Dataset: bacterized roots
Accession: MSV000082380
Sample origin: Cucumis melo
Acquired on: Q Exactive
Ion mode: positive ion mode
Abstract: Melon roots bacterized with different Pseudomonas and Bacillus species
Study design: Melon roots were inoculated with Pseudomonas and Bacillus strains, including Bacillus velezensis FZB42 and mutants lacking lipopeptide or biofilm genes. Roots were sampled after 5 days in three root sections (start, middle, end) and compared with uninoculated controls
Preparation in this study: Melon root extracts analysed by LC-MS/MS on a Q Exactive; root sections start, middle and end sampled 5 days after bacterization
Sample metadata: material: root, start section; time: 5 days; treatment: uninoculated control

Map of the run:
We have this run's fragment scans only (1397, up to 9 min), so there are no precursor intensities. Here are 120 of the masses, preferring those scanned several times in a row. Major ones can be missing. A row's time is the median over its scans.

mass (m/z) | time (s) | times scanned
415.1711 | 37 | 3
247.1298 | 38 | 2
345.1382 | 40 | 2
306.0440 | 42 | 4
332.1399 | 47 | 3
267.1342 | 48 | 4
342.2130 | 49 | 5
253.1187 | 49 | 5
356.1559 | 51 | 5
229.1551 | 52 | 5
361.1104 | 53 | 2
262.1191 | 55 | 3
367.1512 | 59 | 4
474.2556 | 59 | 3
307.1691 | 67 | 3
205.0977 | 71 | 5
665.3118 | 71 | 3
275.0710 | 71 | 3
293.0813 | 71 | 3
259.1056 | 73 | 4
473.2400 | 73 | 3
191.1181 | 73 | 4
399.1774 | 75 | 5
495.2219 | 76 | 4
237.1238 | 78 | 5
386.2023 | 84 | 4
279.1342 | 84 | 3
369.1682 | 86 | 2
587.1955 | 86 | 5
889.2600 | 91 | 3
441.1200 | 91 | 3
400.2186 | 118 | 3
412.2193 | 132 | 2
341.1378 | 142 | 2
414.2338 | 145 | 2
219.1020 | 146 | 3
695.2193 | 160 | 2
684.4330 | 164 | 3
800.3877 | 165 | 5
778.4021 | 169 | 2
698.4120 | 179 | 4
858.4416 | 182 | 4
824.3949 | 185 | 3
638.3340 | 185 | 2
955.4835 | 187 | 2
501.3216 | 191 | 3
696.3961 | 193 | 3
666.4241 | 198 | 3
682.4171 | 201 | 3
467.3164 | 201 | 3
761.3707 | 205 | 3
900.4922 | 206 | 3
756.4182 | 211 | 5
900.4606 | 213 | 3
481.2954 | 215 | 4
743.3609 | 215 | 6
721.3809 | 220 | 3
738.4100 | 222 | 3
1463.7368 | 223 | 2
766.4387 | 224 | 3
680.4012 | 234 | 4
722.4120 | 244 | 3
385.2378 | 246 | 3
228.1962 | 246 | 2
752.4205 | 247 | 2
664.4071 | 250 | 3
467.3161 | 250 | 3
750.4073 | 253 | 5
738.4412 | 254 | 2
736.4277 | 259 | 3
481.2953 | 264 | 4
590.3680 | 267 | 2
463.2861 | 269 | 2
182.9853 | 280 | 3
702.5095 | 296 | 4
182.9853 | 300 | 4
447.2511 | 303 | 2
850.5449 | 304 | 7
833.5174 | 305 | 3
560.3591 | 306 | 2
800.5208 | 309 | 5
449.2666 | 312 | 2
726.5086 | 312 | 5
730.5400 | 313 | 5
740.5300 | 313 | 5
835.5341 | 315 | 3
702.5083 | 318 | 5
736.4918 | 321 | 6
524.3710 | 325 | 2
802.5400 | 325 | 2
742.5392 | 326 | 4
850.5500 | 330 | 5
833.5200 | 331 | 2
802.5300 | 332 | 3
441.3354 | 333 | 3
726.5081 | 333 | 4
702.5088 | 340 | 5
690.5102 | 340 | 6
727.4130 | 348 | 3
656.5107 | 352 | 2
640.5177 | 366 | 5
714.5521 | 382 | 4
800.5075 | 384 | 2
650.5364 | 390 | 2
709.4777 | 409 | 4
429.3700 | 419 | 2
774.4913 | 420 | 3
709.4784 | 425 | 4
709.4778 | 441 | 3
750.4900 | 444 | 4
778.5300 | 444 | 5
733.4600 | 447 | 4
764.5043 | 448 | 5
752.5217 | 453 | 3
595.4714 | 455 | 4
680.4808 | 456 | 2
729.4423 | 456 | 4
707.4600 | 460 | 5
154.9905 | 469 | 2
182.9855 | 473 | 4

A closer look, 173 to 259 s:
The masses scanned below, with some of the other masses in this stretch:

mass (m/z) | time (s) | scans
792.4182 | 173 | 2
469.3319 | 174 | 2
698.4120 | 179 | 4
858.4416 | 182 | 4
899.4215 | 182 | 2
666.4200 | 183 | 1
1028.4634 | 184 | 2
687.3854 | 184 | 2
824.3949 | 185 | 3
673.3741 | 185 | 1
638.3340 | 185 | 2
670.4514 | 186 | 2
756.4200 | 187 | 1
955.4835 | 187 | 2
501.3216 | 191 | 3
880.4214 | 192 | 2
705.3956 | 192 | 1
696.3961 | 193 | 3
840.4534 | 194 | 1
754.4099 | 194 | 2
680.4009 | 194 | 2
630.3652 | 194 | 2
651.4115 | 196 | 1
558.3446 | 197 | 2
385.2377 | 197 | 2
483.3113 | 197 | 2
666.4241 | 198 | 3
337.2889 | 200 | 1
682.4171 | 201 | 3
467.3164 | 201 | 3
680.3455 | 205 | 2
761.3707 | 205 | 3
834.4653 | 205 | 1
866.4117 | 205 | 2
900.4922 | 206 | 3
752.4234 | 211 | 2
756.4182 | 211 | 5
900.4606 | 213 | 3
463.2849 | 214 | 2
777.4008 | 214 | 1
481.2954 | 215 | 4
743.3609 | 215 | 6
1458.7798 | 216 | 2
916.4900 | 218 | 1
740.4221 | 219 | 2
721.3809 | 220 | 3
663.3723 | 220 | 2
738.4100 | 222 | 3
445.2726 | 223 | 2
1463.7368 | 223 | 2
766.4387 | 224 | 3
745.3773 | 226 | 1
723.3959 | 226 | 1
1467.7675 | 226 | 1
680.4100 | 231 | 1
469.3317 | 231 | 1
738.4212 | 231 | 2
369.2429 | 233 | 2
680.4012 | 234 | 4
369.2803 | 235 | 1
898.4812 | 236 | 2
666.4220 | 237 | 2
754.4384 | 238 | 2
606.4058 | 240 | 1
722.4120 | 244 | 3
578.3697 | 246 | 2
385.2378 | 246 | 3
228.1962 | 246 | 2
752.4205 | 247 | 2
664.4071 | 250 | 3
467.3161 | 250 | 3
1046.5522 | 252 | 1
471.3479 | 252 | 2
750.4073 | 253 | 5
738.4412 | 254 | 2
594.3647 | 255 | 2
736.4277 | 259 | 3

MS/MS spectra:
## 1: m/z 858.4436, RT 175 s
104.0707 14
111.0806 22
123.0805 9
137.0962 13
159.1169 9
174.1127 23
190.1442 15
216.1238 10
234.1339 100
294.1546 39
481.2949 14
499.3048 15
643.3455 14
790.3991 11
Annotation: Low-mass fragments fit 174.1127 C8H16NO3+, 159.1169 C12H15+, 137.0962 C9H13O+, 123.0805 C8H11O+, 111.0806 C7H11O+, 104.0707 C4H10NO2+. No formula scored well. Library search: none.

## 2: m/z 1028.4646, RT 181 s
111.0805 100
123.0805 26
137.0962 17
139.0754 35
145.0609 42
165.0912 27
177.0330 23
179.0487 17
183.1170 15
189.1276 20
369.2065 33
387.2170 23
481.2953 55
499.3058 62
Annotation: Ion C48H74N3O19S+, likely [M+H]+ of C48H73N3O19S; structure open. Class: Steroids and steroid derivatives.
Fragment ions: m/z 111.0805 C7H11O+; m/z 123.0805 C8H11O+; m/z 137.0962 C9H13O+; m/z 139.0754 C8H11O2+; m/z 145.0609 C5H9N2O3+; m/z 165.0912 C10H13O2+; m/z 183.1170 C14H15+; m/z 189.1276 C13H17O+

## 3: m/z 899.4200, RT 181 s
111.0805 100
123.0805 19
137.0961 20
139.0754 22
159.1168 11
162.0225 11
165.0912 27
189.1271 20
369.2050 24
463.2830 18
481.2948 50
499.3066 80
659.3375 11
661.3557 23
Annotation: Low-mass fragments fit 159.1168 C12H15+, 137.0961 C9H13O+, 123.0805 C8H11O+, 111.0805 C7H11O+. No formula scored well. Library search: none.

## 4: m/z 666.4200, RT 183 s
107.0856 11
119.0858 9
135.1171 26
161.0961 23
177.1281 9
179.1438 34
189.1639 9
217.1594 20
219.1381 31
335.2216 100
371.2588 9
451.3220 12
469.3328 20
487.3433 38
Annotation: Ion C36H60NO10+, likely [M+NH4]+ of C36H56O10; structure open. A better scan would help confirm this.
Fragment ions: m/z 107.0856 C8H11+; m/z 119.0858 C9H11+; m/z 135.1171 C10H15+; m/z 161.0961 C11H13O+; m/z 177.1281 C12H17O+; m/z 179.1438 C12H19O+; m/z 189.1639 C14H21+; m/z 217.1594 C15H21O+; m/z 219.1381 C14H19O2+; m/z 335.2216 C20H31O4+; m/z 371.2588 C24H35O3+; m/z 469.3328 C30H45O4+ (C6H15NO6 lost); m/z 487.3433 C30H47O5+ (C6H13NO5 lost)

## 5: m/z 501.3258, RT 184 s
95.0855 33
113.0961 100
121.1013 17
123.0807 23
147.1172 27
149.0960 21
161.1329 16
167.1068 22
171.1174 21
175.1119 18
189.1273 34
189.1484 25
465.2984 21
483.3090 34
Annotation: Low-mass fragments fit 171.1174 C13H15+, 161.1329 C12H17+, 147.1172 C11H15+, 123.0807 C8H11O+, 113.0961 C7H13O+, 95.0855 C7H11+. No formula scored well. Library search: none.

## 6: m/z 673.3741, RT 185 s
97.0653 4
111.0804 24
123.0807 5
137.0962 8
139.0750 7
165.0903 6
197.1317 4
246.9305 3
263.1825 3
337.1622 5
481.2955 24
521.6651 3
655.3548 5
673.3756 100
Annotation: Low-mass fragments fit 137.0962 C9H13O+, 123.0807 C8H11O+, 111.0804 C7H11O+, 97.0653 C6H9O+. No formula scored well. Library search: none.

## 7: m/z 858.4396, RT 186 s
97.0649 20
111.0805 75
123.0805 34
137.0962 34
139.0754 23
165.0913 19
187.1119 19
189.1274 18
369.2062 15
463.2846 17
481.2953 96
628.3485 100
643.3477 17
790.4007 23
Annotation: Low-mass fragments fit 137.0962 C9H13O+, 123.0805 C8H11O+, 111.0805 C7H11O+, 97.0649 C6H9O+. No formula scored well. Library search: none.

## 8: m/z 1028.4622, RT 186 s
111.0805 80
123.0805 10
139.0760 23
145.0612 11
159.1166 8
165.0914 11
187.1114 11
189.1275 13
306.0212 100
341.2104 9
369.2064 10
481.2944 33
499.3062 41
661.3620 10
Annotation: Ion formula probably C48H74N3O19S+. A better scan would help confirm this.
Fragment ions: m/z 111.0805 C7H11O+; m/z 123.0805 C8H11O+; m/z 139.0760 C8H11O2+; m/z 145.0612 C5H9N2O3+; m/z 159.1166 C12H15+; m/z 165.0914 C10H13O2+; m/z 187.1114 C13H15O+; m/z 189.1275 C13H17O+

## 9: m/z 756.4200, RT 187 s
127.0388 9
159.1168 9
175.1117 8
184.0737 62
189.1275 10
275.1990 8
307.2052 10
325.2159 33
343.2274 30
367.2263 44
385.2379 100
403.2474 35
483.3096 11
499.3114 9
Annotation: Low-mass fragments fit 159.1168 C12H15+. No formula scored well. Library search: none.

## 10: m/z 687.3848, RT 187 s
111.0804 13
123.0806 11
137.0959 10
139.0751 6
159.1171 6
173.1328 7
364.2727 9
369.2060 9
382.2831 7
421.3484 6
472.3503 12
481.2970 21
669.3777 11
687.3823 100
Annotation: Ion formula probably C37H55N2O10+. A better scan would help confirm this.
Fragment ions: m/z 111.0804 C7H11O+; m/z 123.0806 C8H11O+; m/z 137.0959 C9H13O+; m/z 139.0751 C8H11O2+; m/z 159.1171 C12H15+; m/z 173.1328 C13H17+; m/z 364.2727 C21H36N2O3+•; m/z 369.2060 C23H29O4+; m/z 382.2831 C21H38N2O4+•; m/z 421.3484 C30H45O+; m/z 481.2970 C30H41O5+; m/z 669.3777 C37H53N2O9+ (H2O lost); m/z 687.3823 C37H55N2O10+ precursor

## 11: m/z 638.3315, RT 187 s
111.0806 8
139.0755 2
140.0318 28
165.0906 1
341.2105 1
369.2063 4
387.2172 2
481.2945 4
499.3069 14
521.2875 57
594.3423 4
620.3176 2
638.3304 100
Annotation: Tentative formulas, best first: C29H53NO12P+ 0.63; C34H49NNaO9+ 0.32. The first would be C29H52NO12P as [M+H]+. Assuming C29H53NO12P+: assigned ions: 594.3423 C28H53NO10P+, 521.2875 C25H46O9P+, 481.2945 C23H46O8P+, 111.0806 C7H11O+. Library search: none.

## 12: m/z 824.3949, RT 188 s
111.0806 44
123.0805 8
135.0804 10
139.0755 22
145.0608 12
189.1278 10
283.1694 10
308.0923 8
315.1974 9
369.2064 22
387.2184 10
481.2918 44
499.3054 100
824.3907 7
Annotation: Low-mass fragments fit 145.0608 C5H9N2O3+, 135.0804 C9H11O+, 123.0805 C8H11O+, 111.0806 C7H11O+. No formula scored well. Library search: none.

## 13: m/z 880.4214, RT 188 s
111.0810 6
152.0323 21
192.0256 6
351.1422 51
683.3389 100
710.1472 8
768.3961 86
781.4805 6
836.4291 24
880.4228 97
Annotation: Precursor loses CO2 to 836.4291. Low-mass fragments fit 111.0810 C7H11O+. No formula scored well. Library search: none.

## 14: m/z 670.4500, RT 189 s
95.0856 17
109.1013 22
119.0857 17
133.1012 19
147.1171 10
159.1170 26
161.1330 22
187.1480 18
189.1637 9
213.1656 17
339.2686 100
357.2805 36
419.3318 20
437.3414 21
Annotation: Ion C36H64NO10+, likely [M+NH4]+ of C36H60O10; structure open. A better scan would help confirm this.
Fragment ions: m/z 95.0856 C7H11+; m/z 109.1013 C8H13+; m/z 119.0857 C9H11+; m/z 133.1012 C10H13+; m/z 147.1171 C11H15+; m/z 159.1170 C12H15+; m/z 161.1330 C12H17+; m/z 187.1480 C14H19+; m/z 189.1637 C14H21+; m/z 339.2686 C24H35O+; m/z 357.2805 C24H37O2+

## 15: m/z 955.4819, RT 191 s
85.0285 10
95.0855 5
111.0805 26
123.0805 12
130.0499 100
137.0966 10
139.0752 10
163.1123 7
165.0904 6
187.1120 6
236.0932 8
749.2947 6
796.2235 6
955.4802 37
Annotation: Low-mass fragments fit 163.1123 C11H15O+, 137.0966 C9H13O+, 130.0499 C5H8NO3+, 123.0805 C8H11O+, 111.0805 C7H11O+, 95.0855 C7H11+, 85.0285 C4H5O2+. No formula scored well. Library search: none.

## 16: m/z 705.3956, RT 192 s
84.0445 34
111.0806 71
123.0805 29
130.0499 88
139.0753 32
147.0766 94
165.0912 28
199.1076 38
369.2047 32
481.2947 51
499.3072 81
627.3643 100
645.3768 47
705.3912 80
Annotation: Low-mass fragments fit 147.0766 C5H11N2O3+, 130.0499 C5H8NO3+, 123.0805 C8H11O+, 111.0806 C7H11O+, 84.0445 C4H6NO+. Tentative formulas, best first: C37H57N2O11+ 0.12. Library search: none.

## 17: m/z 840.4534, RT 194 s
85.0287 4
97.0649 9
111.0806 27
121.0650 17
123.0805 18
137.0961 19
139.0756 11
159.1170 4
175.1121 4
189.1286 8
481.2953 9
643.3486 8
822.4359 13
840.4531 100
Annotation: Low-mass fragments fit 159.1170 C12H15+, 137.0961 C9H13O+, 123.0805 C8H11O+, 121.0650 C8H9O+, 111.0806 C7H11O+, 97.0649 C6H9O+, 85.0287 C4H5O2+. No formula scored well. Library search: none.

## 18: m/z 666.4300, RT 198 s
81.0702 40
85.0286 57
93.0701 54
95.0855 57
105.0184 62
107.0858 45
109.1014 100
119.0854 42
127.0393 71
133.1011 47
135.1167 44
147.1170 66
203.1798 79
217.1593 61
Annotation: Low-mass fragments fit 147.1170 C11H15+, 135.1167 C10H15+, 133.1011 C10H13+, 127.0393 C6H7O3+, 119.0854 C9H11+, 109.1014 C8H13+, 107.0858 C8H11+, 105.0184 C3H5O4+, 95.0855 C7H11+, 93.0701 C7H9+, 85.0286 C4H5O2+, 81.0702 C6H9+. No formula scored well. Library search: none.

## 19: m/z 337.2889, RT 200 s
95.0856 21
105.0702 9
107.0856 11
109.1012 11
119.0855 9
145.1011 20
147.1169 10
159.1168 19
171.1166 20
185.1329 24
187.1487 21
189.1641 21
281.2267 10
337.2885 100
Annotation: Ion formula probably C25H37+.
Fragment ions: m/z 95.0856 C7H11+; m/z 105.0702 C8H9+; m/z 107.0856 C8H11+; m/z 109.1012 C8H13+; m/z 119.0855 C9H11+; m/z 145.1011 C11H13+ (C14H24 lost); m/z 147.1169 C11H15+ (C14H22 lost); m/z 159.1168 C12H15+ (C13H22 lost); m/z 171.1166 C13H15+ (C12H22 lost); m/z 185.1329 C14H17+ (C11H20 lost); m/z 187.1487 C14H19+ (C11H18 lost); m/z 189.1641 C14H21+ (C11H16 lost); m/z 281.2267 C21H29+ (C4H8 lost); m/z 337.2885 C25H37+ precursor

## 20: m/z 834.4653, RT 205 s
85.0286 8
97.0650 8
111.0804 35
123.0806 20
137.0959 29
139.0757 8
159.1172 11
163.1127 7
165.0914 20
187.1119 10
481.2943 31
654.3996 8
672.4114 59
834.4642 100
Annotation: Precursor loses C6H10O5 to 672.4114, C6H12O6 to 654.3996. Low-mass fragments fit 163.1127 C11H15O+, 159.1172 C12H15+, 123.0806 C8H11O+, 111.0804 C7H11O+, 97.0650 C6H9O+, 85.0286 C4H5O2+. No formula scored well. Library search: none.

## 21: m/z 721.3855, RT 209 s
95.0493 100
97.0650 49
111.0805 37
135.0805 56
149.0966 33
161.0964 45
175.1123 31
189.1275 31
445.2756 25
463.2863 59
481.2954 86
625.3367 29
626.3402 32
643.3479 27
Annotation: Low-mass fragments fit 149.0966 C10H13O+, 135.0805 C9H11O+, 111.0805 C7H11O+, 97.0650 C6H9O+, 95.0493 C6H7O+. No formula scored well. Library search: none.

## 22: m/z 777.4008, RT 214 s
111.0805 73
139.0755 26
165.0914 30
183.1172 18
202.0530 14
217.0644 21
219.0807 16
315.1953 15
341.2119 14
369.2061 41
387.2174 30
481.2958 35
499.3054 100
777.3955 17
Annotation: Low-mass fragments fit 111.0805 C7H11O+. No formula scored well. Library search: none.

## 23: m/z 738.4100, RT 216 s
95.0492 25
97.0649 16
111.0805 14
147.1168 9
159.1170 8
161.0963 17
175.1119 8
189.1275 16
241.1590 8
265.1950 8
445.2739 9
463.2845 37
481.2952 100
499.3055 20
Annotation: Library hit: Cucurbitacin B 2-O-beta-D-glucoside; C38H56O13; [M+NH4]+; CC(=O)OC(C)(C)C=CC(=O)C(C)(O)C1C(O)CC2(C)C3CC=C4C(CC(OC5OC(CO)C(O)C(O)C5O)C(=O)C4(C)C)C3(C)C(=O)CC12C. Stereochemistry is not determined. (Lipids and lipid-like molecules / Steroids and steroid derivatives).
Fragment ions: m/z 95.0492 C6H7O+; m/z 97.0649 C6H9O+; m/z 111.0805 C7H11O+; m/z 147.1168 C11H15+; m/z 159.1170 C12H15+; m/z 161.0963 C11H13O+; m/z 175.1119 C12H15O+; m/z 189.1275 C13H17O+; m/z 241.1590 C17H21O+; m/z 265.1950 C20H25+; m/z 481.2952 C30H41O5+

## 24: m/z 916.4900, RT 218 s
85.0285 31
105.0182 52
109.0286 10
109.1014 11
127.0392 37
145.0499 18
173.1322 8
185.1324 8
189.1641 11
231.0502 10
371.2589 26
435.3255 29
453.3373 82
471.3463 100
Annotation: Ion C45H74NO18+, likely [M+NH4]+ of C45H70O18; structure open.
Fragment ions: m/z 85.0285 C4H5O2+; m/z 105.0182 C3H5O4+; m/z 109.0286 C6H5O2+; m/z 109.1014 C8H13+; m/z 127.0392 C6H7O3+; m/z 145.0499 C6H9O4+; m/z 173.1322 C13H17+; m/z 185.1324 C14H17+; m/z 189.1641 C14H21+; m/z 231.0502 C9H11O7+; m/z 371.2589 C24H35O3+; m/z 435.3255 C30H43O2+; m/z 453.3373 C30H45O3+; m/z 471.3463 C30H47O4+

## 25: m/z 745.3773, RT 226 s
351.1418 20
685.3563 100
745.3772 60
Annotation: Likely Arvenin II, CC(=O)OC(C)(C)CCC(=O)C(C)(O)C1C(O)CC2(C)C3CC=C4C(CC(OC5OC(CO)C(O)C(O)C5O)C(=O)C4(C)C)C3(C)C(=O)CC12C or a close isomer (C38H58O13, [M+Na]+). Class: Steroids and steroid derivatives.
Possible structures for C38H58O13 [M+Na]+ (probability): Arvenin II, CC(=O)OC(C)(C)CCC(=O)C(C)(O)C1C(O)CC2(C)C3CC=C4C(CC(OC5OC(CO)C(O)C(O)C5O)C(=O)C4(C)C)C3(C)C(=O)CC12C (45%); something else (55%)
Fragment ions: m/z 351.1418 C16H24NaO7+; m/z 685.3563 C36H54NaO11+ (C2H4O2 lost); m/z 745.3772 C38H58NaO13+ precursor

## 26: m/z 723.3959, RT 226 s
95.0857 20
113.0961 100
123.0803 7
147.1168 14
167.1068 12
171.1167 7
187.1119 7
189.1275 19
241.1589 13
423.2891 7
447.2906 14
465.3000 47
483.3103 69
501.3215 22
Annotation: Appears at about the same time as scan 25, and the two masses fit one molecule, C38H58O13, as [M+Na]+ there and [M+H]+ here. The ion is then C38H59O13+.
Possible structures for C38H58O13 [M+H]+ (probability): Arvenin II, CC(=O)OC(C)(C)CCC(=O)C(C)(O)C1C(O)CC2(C)C3CC=C4C(CC(OC5OC(CO)C(O)C(O)C5O)C(=O)C4(C)C)C3(C)C(=O)CC12C (15%); something else (85%)
Fragment ions: m/z 95.0857 C7H11+; m/z 113.0961 C7H13O+; m/z 123.0803 C8H11O+; m/z 147.1168 C11H15+; m/z 167.1068 C10H15O2+; m/z 171.1167 C13H15+; m/z 187.1119 C13H15O+; m/z 189.1275 C13H17O+; m/z 241.1589 C17H21O+; m/z 423.2891 C28H39O3+; m/z 465.3000 C30H41O4+; m/z 483.3103 C30H43O5+; m/z 501.3215 C30H45O6+

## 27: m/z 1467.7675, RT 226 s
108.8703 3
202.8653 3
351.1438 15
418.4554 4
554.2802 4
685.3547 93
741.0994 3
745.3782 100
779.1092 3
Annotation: Appears at about the same time as scan 25, and the two masses fit one molecule, C38H58O13, as [M+Na]+ there and [2M+Na]+ here. So this ion is probably C76H116NaO26+.

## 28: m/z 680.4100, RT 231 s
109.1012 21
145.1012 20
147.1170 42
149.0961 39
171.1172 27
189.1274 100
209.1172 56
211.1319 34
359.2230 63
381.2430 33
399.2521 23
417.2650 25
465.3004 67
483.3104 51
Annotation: Low-mass fragments fit 171.1172 C13H15+, 149.0961 C10H13O+, 147.1170 C11H15+, 145.1012 C11H13+, 109.1012 C8H13+. No formula scored well. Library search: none.

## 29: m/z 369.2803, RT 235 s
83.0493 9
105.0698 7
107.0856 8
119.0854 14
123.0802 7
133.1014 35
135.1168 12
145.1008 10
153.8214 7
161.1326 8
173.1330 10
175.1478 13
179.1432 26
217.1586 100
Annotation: Tentative formulas, best first: C25H37O2+ 0.60. Assuming C25H37O2+: fragment formulas: 217.1586 C15H21O+, 179.1432 C12H19O+, 175.1478 C13H19+, 173.1330 C13H17+, 161.1326 C12H17+, 145.1008 C11H13+, 135.1168 C10H15+, 133.1014 C10H13+, 123.0802 C8H11O+, 119.0854 C9H11+, 107.0856 C8H11+, 105.0698 C8H9+, 83.0493 C5H7O+. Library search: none.

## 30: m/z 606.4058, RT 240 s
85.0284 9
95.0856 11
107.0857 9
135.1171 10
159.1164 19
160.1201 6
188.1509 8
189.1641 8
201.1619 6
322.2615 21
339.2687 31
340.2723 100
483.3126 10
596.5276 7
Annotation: Low-mass fragments fit 159.1164 C12H15+, 135.1171 C10H15+, 107.0857 C8H11+, 95.0856 C7H11+, 85.0284 C4H5O2+. No formula scored well. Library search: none.

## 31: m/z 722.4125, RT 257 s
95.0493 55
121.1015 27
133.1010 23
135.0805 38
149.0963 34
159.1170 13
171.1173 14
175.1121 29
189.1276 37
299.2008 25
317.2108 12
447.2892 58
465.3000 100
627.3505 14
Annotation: Ion C38H60NO12+, likely [M+NH4]+ of C38H56O12; structure open.
Fragment ions: m/z 95.0493 C6H7O+; m/z 133.1010 C10H13+; m/z 135.0805 C9H11O+; m/z 149.0963 C10H13O+; m/z 159.1170 C12H15+; m/z 171.1173 C13H15+; m/z 175.1121 C12H15O+; m/z 189.1276 C13H17O+; m/z 299.2008 C20H27O2+; m/z 317.2108 C20H29O3+; m/z 465.3000 C30H41O4+

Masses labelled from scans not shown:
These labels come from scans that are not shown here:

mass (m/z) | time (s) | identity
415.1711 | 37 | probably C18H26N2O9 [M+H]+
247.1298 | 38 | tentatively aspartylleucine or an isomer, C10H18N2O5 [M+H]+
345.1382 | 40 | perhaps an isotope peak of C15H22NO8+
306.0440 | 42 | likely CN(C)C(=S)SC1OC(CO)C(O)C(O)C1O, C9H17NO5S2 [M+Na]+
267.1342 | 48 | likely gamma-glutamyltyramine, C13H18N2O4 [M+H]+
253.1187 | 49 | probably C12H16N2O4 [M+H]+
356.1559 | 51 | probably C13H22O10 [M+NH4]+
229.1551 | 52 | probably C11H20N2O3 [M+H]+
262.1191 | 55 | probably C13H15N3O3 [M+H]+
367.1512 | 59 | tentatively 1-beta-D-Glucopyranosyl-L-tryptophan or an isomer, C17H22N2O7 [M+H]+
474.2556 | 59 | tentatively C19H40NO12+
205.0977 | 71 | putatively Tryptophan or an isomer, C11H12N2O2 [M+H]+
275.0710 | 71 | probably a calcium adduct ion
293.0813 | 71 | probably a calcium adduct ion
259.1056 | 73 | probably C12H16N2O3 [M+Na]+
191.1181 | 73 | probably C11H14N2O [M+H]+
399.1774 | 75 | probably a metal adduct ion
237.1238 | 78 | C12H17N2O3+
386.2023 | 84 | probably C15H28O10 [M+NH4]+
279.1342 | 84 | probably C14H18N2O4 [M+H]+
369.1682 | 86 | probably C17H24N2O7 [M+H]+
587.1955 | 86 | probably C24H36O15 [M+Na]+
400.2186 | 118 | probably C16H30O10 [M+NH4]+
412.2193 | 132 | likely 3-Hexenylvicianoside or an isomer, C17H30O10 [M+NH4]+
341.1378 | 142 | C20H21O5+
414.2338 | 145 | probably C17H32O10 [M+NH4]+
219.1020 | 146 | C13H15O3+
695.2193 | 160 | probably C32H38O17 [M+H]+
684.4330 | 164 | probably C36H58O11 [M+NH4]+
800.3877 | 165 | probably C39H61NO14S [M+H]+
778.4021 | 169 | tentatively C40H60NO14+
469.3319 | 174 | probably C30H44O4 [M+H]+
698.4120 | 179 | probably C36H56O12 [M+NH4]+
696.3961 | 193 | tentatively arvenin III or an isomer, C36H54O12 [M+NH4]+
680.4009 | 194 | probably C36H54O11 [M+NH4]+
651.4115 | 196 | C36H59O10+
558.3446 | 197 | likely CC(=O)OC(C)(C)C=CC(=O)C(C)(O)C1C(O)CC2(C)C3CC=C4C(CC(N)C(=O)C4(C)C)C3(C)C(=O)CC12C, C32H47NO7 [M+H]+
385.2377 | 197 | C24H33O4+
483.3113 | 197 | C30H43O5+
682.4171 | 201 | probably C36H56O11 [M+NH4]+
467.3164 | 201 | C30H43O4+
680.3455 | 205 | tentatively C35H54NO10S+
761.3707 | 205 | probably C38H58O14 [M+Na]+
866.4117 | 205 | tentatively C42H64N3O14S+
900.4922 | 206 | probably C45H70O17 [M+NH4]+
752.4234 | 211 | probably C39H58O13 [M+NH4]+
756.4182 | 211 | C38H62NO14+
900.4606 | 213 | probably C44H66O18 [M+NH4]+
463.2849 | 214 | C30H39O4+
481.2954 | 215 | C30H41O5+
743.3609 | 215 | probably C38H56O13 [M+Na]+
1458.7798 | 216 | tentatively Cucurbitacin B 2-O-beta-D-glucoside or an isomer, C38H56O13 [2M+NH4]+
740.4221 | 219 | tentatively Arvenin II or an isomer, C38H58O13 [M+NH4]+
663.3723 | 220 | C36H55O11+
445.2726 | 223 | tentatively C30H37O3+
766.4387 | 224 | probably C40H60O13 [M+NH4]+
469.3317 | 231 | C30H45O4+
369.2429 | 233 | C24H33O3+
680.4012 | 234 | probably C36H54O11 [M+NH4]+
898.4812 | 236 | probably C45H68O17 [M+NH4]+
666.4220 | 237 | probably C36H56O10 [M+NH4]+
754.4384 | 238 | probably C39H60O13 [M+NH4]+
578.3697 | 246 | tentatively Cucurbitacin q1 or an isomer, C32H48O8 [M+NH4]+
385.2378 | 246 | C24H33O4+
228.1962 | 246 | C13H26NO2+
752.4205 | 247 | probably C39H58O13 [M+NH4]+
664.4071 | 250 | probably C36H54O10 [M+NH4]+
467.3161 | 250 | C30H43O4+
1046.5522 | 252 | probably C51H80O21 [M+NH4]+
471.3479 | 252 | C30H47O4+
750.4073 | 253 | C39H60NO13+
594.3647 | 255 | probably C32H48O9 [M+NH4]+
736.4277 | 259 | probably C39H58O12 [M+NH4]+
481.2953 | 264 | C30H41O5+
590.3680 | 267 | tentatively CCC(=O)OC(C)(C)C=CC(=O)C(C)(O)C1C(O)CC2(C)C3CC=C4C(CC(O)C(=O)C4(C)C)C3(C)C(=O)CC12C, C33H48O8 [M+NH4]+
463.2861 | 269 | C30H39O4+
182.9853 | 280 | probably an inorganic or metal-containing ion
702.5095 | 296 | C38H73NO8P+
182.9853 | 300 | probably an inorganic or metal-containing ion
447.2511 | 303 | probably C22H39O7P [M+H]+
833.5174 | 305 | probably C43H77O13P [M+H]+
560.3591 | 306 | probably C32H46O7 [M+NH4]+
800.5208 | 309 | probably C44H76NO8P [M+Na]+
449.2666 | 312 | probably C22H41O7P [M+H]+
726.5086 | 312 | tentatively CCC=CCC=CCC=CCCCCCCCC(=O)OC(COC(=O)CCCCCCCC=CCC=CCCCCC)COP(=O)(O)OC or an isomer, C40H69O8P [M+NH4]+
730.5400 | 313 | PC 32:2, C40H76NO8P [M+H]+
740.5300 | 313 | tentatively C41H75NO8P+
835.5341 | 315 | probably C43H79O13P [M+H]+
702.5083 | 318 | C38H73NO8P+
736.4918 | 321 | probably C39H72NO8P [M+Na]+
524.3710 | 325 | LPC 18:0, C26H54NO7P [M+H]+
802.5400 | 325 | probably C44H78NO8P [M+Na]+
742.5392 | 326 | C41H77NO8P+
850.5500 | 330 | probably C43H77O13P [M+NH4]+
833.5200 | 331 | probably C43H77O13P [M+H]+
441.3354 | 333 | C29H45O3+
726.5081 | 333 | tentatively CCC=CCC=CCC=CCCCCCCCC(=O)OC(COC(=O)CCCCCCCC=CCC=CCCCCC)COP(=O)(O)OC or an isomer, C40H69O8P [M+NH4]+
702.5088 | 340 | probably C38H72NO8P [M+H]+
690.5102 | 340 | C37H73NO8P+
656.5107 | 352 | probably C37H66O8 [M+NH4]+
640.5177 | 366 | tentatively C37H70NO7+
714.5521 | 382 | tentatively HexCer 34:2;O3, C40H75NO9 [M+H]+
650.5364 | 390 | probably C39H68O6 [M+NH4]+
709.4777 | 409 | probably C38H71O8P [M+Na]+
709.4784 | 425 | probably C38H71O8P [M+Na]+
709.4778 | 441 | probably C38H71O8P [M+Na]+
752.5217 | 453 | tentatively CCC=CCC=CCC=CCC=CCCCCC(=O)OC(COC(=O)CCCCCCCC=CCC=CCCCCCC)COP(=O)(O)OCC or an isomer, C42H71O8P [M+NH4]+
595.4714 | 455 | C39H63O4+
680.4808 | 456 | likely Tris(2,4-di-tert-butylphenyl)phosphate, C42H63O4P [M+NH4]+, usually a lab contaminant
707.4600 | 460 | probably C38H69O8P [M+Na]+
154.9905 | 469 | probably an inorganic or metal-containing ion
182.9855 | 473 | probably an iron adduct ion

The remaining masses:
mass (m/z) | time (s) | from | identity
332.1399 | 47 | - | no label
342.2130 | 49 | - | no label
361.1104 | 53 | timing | probably [M+Na]+ of the molecule that gives 356.1559 (C13H22O10)
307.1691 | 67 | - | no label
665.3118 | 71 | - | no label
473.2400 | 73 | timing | probably [2M+H]+ of the molecule that gives 259.1056 (C12H16N2O3)
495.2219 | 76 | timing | probably [2M+Na]+ of the molecule that gives 259.1056 (C12H16N2O3)
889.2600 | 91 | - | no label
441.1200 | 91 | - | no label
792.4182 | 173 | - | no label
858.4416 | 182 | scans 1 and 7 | no label
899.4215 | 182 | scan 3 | no label
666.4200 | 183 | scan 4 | probably C36H56O10 [M+NH4]+
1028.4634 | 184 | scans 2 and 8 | probably C48H73N3O19S [M+H]+
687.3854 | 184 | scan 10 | tentatively C37H55N2O10+
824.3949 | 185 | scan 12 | no label
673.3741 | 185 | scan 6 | no label
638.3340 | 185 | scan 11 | no label
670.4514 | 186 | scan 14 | probably C36H60O10 [M+NH4]+
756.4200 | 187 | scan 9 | no label
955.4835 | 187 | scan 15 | no label
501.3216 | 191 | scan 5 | no label
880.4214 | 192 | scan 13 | no label
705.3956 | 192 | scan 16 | no label
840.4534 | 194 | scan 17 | no label
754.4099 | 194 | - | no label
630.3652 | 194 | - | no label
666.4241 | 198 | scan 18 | no label
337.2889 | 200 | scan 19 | tentatively C25H37+
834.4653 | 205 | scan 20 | no label
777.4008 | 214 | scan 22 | no label
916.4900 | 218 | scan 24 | probably C45H70O18 [M+NH4]+
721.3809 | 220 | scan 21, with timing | probably [M+H]+ of the molecule that gives 738.4100 (putatively Cucurbitacin B 2-O-beta-D-glucoside or an isomer)
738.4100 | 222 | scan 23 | putatively Cucurbitacin B 2-O-beta-D-glucoside or an isomer, C38H56O13 [M+NH4]+
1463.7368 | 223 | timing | probably [2M+Na]+ of the molecule that gives 738.4100 (putatively Cucurbitacin B 2-O-beta-D-glucoside or an isomer)
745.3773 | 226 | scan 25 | likely Arvenin II or an isomer, C38H58O13 [M+Na]+
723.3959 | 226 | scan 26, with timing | probably [M+H]+ of the molecule that gives 745.3773 (likely Arvenin II or an isomer)
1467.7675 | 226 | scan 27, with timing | probably [2M+Na]+ of the molecule that gives 745.3773 (likely Arvenin II or an isomer)
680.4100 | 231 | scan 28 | no label
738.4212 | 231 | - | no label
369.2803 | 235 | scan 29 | no label
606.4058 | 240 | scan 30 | no label
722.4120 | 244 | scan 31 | probably C38H56O12 [M+NH4]+
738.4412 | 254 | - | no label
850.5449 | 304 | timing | probably [M+NH4]+ of the molecule that gives 833.5174 (C43H77O13P)
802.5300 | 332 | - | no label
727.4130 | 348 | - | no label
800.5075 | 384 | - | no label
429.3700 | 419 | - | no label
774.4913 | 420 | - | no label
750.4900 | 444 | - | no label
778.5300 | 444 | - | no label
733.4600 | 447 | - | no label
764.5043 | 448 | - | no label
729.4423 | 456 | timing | probably [M+2Na-H]+ of the molecule that gives 707.4600 (C38H69O8P)

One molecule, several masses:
- At 51 s, 2 masses probably come from one molecule, C13H22O10: 356.1559 [M+NH4]+ and 361.1104 [M+Na]+.
- At 73 s, 3 masses probably come from one molecule, C12H16N2O3: 259.1056 [M+Na]+, 473.2400 [2M+H]+ and 495.2219 [2M+Na]+.
- At 222 s, 3 masses probably come from one molecule, putatively Cucurbitacin B 2-O-beta-D-glucoside or an isomer (C38H56O13): 738.4100 [M+NH4]+, 721.3809 [M+H]+ and 1463.7368 [2M+Na]+.
- At 226 s, 3 masses probably come from one molecule, likely Arvenin II or an isomer (C38H58O13): 745.3773 [M+Na]+, 723.3959 [M+H]+ and 1467.7675 [2M+Na]+.
- At 305 s, 2 masses probably come from one molecule, C43H77O13P: 833.5174 [M+H]+ and 850.5449 [M+NH4]+.
- At 460 s, 2 masses probably come from one molecule, C38H69O8P: 707.4600 [M+Na]+ and 729.4423 [M+2Na-H]+.